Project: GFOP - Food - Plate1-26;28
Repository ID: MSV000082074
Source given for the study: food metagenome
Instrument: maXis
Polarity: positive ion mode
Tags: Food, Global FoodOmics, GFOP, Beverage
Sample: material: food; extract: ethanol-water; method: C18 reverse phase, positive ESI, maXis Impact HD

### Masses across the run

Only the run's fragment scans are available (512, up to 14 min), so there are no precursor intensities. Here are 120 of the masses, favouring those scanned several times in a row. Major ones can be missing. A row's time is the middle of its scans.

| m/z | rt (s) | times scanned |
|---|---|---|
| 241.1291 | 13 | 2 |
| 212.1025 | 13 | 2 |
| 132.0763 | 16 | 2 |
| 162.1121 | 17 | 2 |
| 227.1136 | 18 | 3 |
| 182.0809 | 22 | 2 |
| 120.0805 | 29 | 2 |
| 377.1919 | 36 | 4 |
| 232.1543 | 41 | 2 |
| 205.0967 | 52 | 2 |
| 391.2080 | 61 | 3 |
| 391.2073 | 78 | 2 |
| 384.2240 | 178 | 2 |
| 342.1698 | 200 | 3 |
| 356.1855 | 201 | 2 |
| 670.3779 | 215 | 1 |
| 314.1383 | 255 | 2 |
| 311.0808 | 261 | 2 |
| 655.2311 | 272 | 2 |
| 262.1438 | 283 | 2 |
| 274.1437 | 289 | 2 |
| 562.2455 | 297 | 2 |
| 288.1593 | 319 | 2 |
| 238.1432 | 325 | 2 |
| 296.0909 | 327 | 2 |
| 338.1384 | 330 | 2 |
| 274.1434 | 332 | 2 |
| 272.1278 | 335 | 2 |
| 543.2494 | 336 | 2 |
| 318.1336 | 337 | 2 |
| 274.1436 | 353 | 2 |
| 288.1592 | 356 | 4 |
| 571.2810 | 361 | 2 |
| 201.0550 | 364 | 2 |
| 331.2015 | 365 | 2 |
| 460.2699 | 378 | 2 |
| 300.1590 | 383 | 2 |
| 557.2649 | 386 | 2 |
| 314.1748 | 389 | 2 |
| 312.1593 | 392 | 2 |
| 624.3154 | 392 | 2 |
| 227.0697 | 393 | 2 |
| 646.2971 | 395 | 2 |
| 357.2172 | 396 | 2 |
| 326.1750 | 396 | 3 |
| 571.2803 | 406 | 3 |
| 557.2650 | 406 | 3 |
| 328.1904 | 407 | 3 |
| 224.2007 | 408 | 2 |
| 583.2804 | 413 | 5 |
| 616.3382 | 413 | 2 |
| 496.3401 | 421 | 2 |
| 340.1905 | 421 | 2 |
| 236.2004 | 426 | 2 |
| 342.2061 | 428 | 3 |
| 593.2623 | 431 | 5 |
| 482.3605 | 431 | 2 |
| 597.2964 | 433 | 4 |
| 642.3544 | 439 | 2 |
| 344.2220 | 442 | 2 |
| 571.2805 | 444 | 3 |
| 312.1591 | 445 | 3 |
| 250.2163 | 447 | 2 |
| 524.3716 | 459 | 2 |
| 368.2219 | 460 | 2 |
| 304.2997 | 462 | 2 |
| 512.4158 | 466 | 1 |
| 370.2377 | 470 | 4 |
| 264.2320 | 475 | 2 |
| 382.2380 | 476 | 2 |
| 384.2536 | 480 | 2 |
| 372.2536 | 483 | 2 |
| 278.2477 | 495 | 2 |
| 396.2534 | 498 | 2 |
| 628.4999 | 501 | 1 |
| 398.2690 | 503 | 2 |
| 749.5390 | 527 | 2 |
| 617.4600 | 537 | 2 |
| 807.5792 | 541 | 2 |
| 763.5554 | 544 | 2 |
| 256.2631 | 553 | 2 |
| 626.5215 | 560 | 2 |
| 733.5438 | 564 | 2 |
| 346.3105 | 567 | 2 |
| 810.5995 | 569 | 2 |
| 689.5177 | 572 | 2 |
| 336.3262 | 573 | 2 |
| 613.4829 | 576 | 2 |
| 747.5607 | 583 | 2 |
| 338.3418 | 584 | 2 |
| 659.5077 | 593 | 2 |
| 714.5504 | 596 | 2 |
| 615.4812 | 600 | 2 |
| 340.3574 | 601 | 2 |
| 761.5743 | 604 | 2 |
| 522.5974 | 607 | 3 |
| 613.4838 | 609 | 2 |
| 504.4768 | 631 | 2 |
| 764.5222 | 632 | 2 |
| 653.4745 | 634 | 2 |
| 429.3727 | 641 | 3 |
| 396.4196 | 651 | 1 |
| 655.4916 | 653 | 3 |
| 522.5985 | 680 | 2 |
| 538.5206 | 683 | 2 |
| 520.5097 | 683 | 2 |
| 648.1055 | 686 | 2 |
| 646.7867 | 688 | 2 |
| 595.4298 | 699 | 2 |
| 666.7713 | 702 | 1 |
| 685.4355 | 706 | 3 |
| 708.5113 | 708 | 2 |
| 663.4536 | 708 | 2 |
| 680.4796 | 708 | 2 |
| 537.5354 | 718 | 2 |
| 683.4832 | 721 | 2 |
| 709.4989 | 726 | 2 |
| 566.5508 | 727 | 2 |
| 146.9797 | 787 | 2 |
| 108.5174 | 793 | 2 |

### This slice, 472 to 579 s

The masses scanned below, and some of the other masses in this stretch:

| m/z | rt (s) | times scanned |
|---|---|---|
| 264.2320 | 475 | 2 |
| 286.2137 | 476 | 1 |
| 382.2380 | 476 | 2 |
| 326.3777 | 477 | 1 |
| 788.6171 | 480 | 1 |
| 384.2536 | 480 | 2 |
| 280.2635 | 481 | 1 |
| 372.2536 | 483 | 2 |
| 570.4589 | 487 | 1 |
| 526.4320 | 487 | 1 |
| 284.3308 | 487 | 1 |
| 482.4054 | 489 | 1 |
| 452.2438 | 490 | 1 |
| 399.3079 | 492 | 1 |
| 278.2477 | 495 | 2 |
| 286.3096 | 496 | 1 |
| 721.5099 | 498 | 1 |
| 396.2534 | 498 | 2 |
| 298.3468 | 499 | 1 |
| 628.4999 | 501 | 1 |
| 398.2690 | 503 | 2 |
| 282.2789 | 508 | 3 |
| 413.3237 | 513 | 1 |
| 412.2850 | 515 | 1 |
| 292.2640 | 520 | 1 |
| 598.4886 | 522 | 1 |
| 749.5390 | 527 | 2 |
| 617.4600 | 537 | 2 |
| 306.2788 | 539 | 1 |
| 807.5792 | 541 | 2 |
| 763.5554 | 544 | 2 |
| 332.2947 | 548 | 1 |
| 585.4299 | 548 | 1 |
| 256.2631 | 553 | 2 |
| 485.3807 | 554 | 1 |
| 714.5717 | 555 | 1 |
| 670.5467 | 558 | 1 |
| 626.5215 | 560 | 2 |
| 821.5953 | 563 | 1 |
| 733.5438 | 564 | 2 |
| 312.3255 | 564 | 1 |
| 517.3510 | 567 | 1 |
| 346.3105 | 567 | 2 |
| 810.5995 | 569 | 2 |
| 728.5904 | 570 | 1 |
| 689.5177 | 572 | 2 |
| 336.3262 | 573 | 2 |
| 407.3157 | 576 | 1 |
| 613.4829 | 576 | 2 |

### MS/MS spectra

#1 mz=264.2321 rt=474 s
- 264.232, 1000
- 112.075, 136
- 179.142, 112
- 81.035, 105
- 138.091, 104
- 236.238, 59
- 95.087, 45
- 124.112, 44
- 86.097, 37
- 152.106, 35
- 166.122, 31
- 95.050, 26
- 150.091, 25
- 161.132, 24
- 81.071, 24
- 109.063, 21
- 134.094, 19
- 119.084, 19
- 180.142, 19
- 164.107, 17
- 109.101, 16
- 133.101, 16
Tentatively the lipid FA 12:2 amide of piperidine (C17H29NO, [M+H]+). Estimated probability 0.74.
Assigned peaks: 86.097 C5H12N+ (C12H18O lost); 95.050 C6H7O+ (C11H23N lost); 109.101 C8H13+ (C9H17NO lost); 112.075 C6H10NO+ (C11H20 lost); 124.112 C8H14N+ (C9H16O lost); 133.101 C10H13+ (C7H17NO lost); 138.091 C8H12NO+ (C9H18 lost); 150.091 C9H12NO+ (C8H18 lost); 152.106 C9H14NO+ (C8H16 lost); 161.132 C12H17+ (C5H13NO lost); 164.107 C10H14NO+ (C7H16 lost); 166.122 C10H16NO+ (C7H14 lost); 179.142 C12H19O+ (C5H11N lost); 236.238 C16H30N+ (CO lost); 264.232 C17H30NO+ precursor

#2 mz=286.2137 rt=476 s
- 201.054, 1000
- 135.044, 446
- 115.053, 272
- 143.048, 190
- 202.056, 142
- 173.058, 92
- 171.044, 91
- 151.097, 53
Elutes with scan 1, and together they fit one molecule, C17H29NO, as [M+H]+ there and [M+Na]+ here. So this ion is probably C17H29NNaO+.

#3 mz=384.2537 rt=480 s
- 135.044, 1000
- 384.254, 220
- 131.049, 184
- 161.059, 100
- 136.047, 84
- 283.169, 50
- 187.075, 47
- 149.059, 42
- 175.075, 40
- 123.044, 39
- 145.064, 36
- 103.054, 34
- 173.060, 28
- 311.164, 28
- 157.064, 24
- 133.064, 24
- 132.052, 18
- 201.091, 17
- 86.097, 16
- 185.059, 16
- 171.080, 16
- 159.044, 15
[M+H]+, C24H33NO3, CC(C)CNC(=O)C=CC=CCCCCCCC=Cc1ccc2c(c1)OCO2, guineensine [level 2] The spectrum does not place double bonds or branches.
Assigned peaks: 103.054 C8H7+; 123.044 C7H7O2+; 131.049 C9H7O+; 133.064 C9H9O+; 135.044 C8H7O2+; 145.064 C10H9O+; 149.059 C9H9O2+; 157.064 C11H9O+; 159.044 C10H7O2+; 161.059 C10H9O2+; 171.080 C12H11O+; 173.060 C11H9O2+; 175.075 C11H11O2+; 185.059 C12H9O2+ (C12H25NO lost); 187.075 C12H11O2+ (C12H23NO lost); 201.091 C13H13O2+ (C11H21NO lost); 283.169 C19H23O2+ (C5H11NO lost); 384.254 C24H34NO3+ precursor

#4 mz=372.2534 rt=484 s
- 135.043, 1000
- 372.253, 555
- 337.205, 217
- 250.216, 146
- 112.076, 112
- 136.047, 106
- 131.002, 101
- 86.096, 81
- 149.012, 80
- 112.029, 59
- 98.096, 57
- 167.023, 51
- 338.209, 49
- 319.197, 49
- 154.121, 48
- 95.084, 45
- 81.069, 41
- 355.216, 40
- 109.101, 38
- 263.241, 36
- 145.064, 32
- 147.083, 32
Likely formula C23H33NO3 ([M+H]+, ion C23H34NO3+). Estimated probability 0.92.
Ranked candidates for C23H33NO3 [M+H]+: 11-(1,3-benzodioxol-5-yl)-1-piperidin-1-ylundec-10-en-1-one, O=C(CCCCCCCCC=Cc1ccc2c(c1)OCO2)N1CCCCC1 (in silico), p=0.22; other, p=0.78
Assigned peaks: 81.069 C6H9+; 86.096 C5H12N+; 98.096 C6H12N+; 112.076 C6H10NO+; 135.043 C8H7O2+; 250.216 C16H28NO+ (C7H6O2 lost); 372.253 C23H34NO3+ precursor

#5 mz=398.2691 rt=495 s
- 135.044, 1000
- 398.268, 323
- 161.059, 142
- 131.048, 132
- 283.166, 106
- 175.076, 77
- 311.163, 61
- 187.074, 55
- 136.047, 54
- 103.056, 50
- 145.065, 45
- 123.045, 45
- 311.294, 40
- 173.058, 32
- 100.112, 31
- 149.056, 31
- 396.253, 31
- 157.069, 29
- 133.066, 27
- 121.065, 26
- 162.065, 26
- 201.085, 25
The ion is C25H36NO3+. Estimated probability 1.00. Class: Benzodioxoles.
Assigned peaks: 131.048 C9H7O+; 135.044 C8H7O2+; 145.065 C10H9O+; 161.059 C10H9O2+; 187.074 C12H11O2+; 311.163 C20H23O3+ (C5H13N lost); 398.268 C25H36NO3+ precursor

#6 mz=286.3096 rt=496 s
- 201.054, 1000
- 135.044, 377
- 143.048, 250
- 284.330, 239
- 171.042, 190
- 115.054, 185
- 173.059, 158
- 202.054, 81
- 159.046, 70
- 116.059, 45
Ion formula probably C18H40NO+. A better scan would help confirm this. Some main peaks are unassigned, so the spectrum may be mixed.

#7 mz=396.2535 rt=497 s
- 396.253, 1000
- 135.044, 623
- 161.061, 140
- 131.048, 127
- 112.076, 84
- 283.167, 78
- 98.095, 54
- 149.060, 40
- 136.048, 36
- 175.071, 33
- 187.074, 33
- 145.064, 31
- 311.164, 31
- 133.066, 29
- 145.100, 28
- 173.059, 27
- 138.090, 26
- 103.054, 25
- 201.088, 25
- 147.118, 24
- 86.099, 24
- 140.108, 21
Low-mass fragments fit 112.076 C6H10NO+, 98.095 C6H12N+. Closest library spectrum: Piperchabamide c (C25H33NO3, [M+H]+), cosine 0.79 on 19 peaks; too weak to name it.

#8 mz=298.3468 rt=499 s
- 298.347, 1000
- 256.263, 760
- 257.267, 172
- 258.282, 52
Ion formula probably C20H44N+. A better scan would help confirm this.

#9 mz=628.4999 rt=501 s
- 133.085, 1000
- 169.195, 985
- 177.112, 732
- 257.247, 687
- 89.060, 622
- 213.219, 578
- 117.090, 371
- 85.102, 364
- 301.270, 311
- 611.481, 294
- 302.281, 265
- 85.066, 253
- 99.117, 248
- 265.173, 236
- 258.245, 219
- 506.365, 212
Likely formula C32H66O10 ([M+NH4]+, ion C32H70NO10+). Estimated probability 0.94.
Ranked candidates for C32H66O10 [M+NH4]+: CCCCCCCCCCCCCCOCCOCCOCCOCCOCCOCCOCCOCCOCCO, p=0.48; CCCCCCCCCCCCOCC(CC)OCCOCCOCCOCCOCCOCCOCCOCCO, p=0.08; CCCCCCCCOCCOCCOCCOCCOCCOCCOCCOCCOCCOCCCCCC, p=0.04; CCCCCCCCCCCCOCCCCOCCOCCOCCOCCOCCOCCOCCOCCO, p=0.03; other, p=0.37
Assigned peaks: 85.102 C6H13+; 89.060 C4H9O2+; 99.117 C7H15+; 117.090 C6H13O2+; 169.195 C12H25+; 177.112 C8H17O4+; 257.247 C16H33O2+

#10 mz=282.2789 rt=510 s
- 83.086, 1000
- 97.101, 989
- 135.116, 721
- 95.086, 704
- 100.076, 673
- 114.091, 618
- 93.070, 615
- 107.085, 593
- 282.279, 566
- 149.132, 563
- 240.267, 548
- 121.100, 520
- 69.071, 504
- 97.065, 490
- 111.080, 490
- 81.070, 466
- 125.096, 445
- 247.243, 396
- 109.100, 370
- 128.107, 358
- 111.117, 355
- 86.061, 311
Tentatively the lipid FA 18:1 amide (C18H35NO, [M+H]+). Estimated probability 0.51.
Assigned peaks: 81.070 C6H9+; 83.086 C6H11+ (C12H25NO lost); 86.061 C4H8NO+ (C14H28 lost); 93.070 C7H9+; 95.086 C7H11+ (C11H25NO lost); 97.065 C6H9O+ (C12H27N lost); 97.101 C7H13+ (C11H23NO lost); 100.076 C5H10NO+ (C13H26 lost); 107.085 C8H11+; 109.100 C8H13+ (C10H23NO lost); 111.080 C7H11O+ (C11H25N lost); 111.117 C8H15+ (C10H21NO lost); 114.091 C6H12NO+ (C12H24 lost); 121.100 C9H13+; 125.096 C8H13O+ (C10H23N lost); 128.107 C7H14NO+ (C11H22 lost); 135.116 C10H15+; 149.132 C11H17+; 240.267 C16H34N+ (C2H2O lost); 247.243 C18H31+ (H2O + NH3 lost); 282.279 C18H36NO+ precursor

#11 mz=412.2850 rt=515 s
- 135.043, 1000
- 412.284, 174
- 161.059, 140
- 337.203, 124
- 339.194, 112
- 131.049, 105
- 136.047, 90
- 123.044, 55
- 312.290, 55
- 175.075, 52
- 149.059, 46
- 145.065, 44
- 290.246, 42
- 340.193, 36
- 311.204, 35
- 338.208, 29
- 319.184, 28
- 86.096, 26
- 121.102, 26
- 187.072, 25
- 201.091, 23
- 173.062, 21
[M+H]+, C26H37NO3, CC(C)CNC(=O)C=CC=CCCCCCCCCC=Cc1ccc2c(c1)OCO2, Brachystamide b [level 2] The spectrum does not place double bonds or branches.
Assigned peaks: 123.044 C7H7O2+; 131.049 C9H7O+; 135.043 C8H7O2+; 145.065 C10H9O+; 149.059 C9H9O2+; 161.059 C10H9O2+; 175.075 C11H11O2+; 201.091 C13H13O2+; 290.246 C19H32NO+ (C7H6O2 lost); 339.194 C22H27O3+ (C4H11N lost); 412.284 C26H38NO3+ precursor

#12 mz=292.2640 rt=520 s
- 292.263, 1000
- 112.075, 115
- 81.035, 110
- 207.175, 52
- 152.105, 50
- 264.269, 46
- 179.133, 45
The ion is C19H34NO+. A better scan would help confirm this.

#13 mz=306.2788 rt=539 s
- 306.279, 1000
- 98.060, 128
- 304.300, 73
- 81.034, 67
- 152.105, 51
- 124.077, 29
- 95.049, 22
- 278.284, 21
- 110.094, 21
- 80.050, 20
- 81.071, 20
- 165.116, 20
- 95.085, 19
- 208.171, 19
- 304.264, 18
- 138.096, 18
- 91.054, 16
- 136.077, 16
Ion formula probably C20H36NO+. Estimated probability 0.87.
Assigned peaks: 81.034 C5H5O+; 81.071 C6H9+; 91.054 C7H7+; 95.049 C6H7O+; 95.085 C7H11+; 98.060 C5H8NO+; 278.284 C19H36N+ (CO lost); 306.279 C20H36NO+ precursor

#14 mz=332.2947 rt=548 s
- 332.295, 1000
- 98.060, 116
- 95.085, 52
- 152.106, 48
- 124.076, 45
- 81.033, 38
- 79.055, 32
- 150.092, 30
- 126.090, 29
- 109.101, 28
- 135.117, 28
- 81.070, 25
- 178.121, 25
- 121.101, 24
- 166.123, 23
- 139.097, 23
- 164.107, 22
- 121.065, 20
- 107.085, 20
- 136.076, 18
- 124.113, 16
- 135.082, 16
Probably FA 18:3 amide of pyrrolidine, C22H37NO, as [M+H]+. Estimated probability 0.72.
Assigned peaks: 79.055 C6H7+; 81.033 C5H5O+; 81.070 C6H9+; 95.085 C7H11+; 98.060 C5H8NO+; 107.085 C8H11+; 109.101 C8H13+; 121.065 C8H9O+; 121.101 C9H13+; 124.076 C7H10NO+; 135.117 C10H15+ (C12H23NO lost); 136.076 C8H10NO+ (C14H28 lost); 150.092 C9H12NO+ (C13H26 lost); 152.106 C9H14NO+ (C13H24 lost); 164.107 C10H14NO+ (C12H24 lost); 166.123 C10H16NO+ (C12H22 lost); 178.121 C11H16NO+ (C11H22 lost); 332.295 C22H38NO+ precursor

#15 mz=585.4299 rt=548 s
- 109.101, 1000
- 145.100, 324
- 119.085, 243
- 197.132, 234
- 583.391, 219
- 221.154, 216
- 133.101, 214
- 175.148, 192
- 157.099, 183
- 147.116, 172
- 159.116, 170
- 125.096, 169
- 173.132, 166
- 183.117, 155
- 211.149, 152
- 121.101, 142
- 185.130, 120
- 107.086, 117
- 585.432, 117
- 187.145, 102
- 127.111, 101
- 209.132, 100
[M+H]+ of C40H56O3. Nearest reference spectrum Antheraxanthin, CC(C=CC=C(C)C=CC1=C(C)CC(O)CC1(C)C)=CC=CC=C(C)C=CC=C(C)C=CC12OC1(C)CC(O)CC2(C)C; the fit is partial, so an isomer is as likely.
Assigned peaks: 109.101 C8H13+; 119.085 C9H11+; 121.101 C9H13+; 133.101 C10H13+; 145.100 C11H13+; 147.116 C11H15+; 159.116 C12H15+; 173.132 C13H17+; 175.148 C13H19+; 183.117 C14H15+; 197.132 C15H17+; 209.132 C16H17+; 221.154 C14H21O2+; 585.432 C40H57O3+ precursor

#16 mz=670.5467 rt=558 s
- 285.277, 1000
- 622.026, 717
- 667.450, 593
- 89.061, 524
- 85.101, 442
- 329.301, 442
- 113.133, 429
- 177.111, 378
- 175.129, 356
Ion formula probably C35H76NO10+.

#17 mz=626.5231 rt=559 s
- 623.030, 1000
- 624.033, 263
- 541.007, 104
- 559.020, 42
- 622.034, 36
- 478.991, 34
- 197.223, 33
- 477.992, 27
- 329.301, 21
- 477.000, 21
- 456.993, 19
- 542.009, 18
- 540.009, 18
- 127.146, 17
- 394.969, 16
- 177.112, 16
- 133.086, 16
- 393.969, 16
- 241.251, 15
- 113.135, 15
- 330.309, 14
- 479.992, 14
Ion formula probably C33H72NO9+. Some main peaks are unassigned, so the spectrum may be mixed.

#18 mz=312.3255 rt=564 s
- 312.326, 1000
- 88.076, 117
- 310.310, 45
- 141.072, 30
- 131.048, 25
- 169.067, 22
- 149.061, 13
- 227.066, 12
The ion is C20H42NO+.

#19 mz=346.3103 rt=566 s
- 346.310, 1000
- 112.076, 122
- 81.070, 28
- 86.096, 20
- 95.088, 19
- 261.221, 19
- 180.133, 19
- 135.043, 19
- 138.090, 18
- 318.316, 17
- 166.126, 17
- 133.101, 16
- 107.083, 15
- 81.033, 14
Tentatively the lipid FA 18:3 amide of piperidine (C23H39NO, [M+H]+). Estimated probability 0.52.
Assigned peaks: 81.033 C5H5O+; 81.070 C6H9+; 86.096 C5H12N+; 112.076 C6H10NO+; 133.101 C10H13+; 261.221 C18H29O+ (C5H11N lost); 318.316 C22H40N+ (CO lost); 346.310 C23H40NO+ precursor

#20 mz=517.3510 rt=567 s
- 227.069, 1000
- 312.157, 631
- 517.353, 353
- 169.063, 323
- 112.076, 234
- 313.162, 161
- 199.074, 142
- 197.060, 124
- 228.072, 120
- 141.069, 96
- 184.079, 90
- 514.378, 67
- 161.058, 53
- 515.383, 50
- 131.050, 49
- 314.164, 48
Low-mass fragments fit 141.069 C11H9+, 112.076 C6H10NO+.

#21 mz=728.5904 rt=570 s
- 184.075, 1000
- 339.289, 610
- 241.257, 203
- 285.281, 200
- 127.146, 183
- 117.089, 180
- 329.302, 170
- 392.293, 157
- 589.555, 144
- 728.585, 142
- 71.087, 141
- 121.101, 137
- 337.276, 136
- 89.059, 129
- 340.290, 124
Low-mass fragments fit 121.101 C9H13+, 89.059 C4H9O2+.

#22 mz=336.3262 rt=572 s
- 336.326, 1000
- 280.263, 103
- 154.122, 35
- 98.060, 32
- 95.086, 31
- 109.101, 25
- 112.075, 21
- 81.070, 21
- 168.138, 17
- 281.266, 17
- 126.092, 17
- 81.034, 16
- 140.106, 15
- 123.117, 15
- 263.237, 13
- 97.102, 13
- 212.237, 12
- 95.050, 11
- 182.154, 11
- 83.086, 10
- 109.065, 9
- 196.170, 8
[M+H]+ of FA 18:2 amide of isobutylamine, C22H41NO. Estimated probability 0.90.
Assigned peaks: 81.034 C5H5O+; 81.070 C6H9+; 83.086 C6H11+; 95.050 C6H7O+; 95.086 C7H11+; 97.102 C7H13+; 98.060 C5H8NO+; 109.065 C7H9O+; 109.101 C8H13+; 112.075 C6H10NO+; 123.117 C9H15+; 154.122 C9H16NO+ (C13H26 lost); 168.138 C10H18NO+ (C12H24 lost); 182.154 C11H20NO+ (C11H22 lost); 212.237 C14H30N+ (C8H12O lost); 263.237 C18H31O+ (C4H11N lost); 280.263 C18H34NO+ (C4H8 lost); 336.326 C22H42NO+ precursor

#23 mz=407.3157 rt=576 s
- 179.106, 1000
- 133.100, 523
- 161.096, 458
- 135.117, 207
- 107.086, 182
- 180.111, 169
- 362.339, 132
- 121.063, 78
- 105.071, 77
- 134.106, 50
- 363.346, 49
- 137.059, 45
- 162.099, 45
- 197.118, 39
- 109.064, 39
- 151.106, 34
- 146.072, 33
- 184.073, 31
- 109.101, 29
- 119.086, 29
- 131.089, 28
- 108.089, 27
Likely formula C25H42O4 ([M+H]+, ion C25H43O4+). Estimated probability 0.91.
Ranked candidates for C25H42O4 [M+H]+: CCCCCCCCCCCCCC(=O)OC1CC(C)(C)C2=CC(=O)OC2(C)C1 (in silico), p=0.21; other, p=0.79
Assigned peaks: 107.086 C8H11+; 133.100 C10H13+; 135.117 C10H15+; 137.059 C8H9O2+; 161.096 C11H13O+; 179.106 C11H15O2+

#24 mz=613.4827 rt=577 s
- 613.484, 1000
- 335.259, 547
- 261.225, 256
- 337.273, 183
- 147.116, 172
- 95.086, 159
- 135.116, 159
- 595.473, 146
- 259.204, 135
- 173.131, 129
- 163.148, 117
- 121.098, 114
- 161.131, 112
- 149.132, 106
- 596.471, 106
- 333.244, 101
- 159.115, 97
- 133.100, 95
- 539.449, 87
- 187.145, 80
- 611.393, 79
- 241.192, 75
Likely formula C39H64O5 ([M+H]+, ion C39H65O5+). Estimated probability 0.94.
Assigned peaks: 95.086 C7H11+; 133.100 C10H13+; 135.116 C10H15+; 147.116 C11H15+; 149.132 C11H17+; 163.148 C12H19+; 173.131 C13H17+; 335.259 C21H35O3+; 337.273 C21H37O3+; 595.473 C39H63O4+ (H2O lost); 613.484 C39H65O5+ precursor

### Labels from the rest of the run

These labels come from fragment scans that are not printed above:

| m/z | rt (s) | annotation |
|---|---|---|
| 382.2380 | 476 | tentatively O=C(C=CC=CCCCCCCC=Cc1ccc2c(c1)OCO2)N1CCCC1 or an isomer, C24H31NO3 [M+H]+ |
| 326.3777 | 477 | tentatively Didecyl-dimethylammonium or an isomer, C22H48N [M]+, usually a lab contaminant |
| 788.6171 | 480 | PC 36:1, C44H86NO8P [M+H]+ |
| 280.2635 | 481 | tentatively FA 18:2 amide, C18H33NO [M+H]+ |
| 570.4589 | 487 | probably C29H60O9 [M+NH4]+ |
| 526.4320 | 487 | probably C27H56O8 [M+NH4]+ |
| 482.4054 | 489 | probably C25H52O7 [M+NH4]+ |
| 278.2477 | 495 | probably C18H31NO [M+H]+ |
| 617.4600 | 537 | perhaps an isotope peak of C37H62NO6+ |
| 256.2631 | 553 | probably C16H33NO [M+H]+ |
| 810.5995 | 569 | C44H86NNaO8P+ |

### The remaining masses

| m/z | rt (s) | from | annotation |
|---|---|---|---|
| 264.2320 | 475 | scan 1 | tentatively FA 12:2 amide of piperidine, C17H29NO [M+H]+ |
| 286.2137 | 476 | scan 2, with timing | probably [M+Na]+ of the molecule that gives 264.2320 (tentatively FA 12:2 amide of piperidine) |
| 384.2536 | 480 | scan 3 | putatively guineensine or an isomer, C24H33NO3 [M+H]+ |
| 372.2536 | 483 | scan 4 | probably C23H33NO3 [M+H]+ |
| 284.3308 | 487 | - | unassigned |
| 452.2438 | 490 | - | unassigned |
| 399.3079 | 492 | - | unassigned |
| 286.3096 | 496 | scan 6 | tentatively C18H40NO+ (the spectrum may be mixed) |
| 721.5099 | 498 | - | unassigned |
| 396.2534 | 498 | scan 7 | unassigned |
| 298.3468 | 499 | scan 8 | tentatively C20H44N+ |
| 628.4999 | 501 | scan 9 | probably C32H66O10 [M+NH4]+ |
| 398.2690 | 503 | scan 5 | C25H36NO3+ |
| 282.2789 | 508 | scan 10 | tentatively FA 18:1 amide, C18H35NO [M+H]+, usually a lab contaminant |
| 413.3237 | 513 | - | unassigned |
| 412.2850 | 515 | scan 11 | putatively Brachystamide b or an isomer, C26H37NO3 [M+H]+ |
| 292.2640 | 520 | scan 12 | probably C19H34NO+ |
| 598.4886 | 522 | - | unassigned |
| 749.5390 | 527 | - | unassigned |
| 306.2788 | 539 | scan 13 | tentatively C20H36NO+ |
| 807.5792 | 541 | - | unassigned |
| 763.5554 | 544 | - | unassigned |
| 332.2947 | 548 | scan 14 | likely FA 18:3 amide of pyrrolidine, C22H37NO [M+H]+ |
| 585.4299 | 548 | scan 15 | tentatively Antheraxanthin or an isomer, C40H56O3 [M+H]+ |
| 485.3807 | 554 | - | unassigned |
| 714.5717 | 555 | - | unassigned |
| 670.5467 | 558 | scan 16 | tentatively C35H76NO10+ |
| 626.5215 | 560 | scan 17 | tentatively C33H72NO9+ (the spectrum may be mixed) |
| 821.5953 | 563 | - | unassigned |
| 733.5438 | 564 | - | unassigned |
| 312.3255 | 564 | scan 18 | probably C20H42NO+ |
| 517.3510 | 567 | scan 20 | unassigned |
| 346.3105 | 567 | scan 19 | tentatively FA 18:3 amide of piperidine, C23H39NO [M+H]+ |
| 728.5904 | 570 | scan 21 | unassigned |
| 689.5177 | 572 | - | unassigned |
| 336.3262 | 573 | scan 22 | FA 18:2 amide of isobutylamine, C22H41NO [M+H]+ |
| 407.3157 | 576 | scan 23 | probably C25H42O4 [M+H]+ |
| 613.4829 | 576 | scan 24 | probably C39H64O5 [M+H]+ |

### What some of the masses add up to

- At 475 s, 2 masses probably come from one molecule, tentatively FA 12:2 amide of piperidine (C17H29NO): 264.2320 [M+H]+ and 286.2137 [M+Na]+.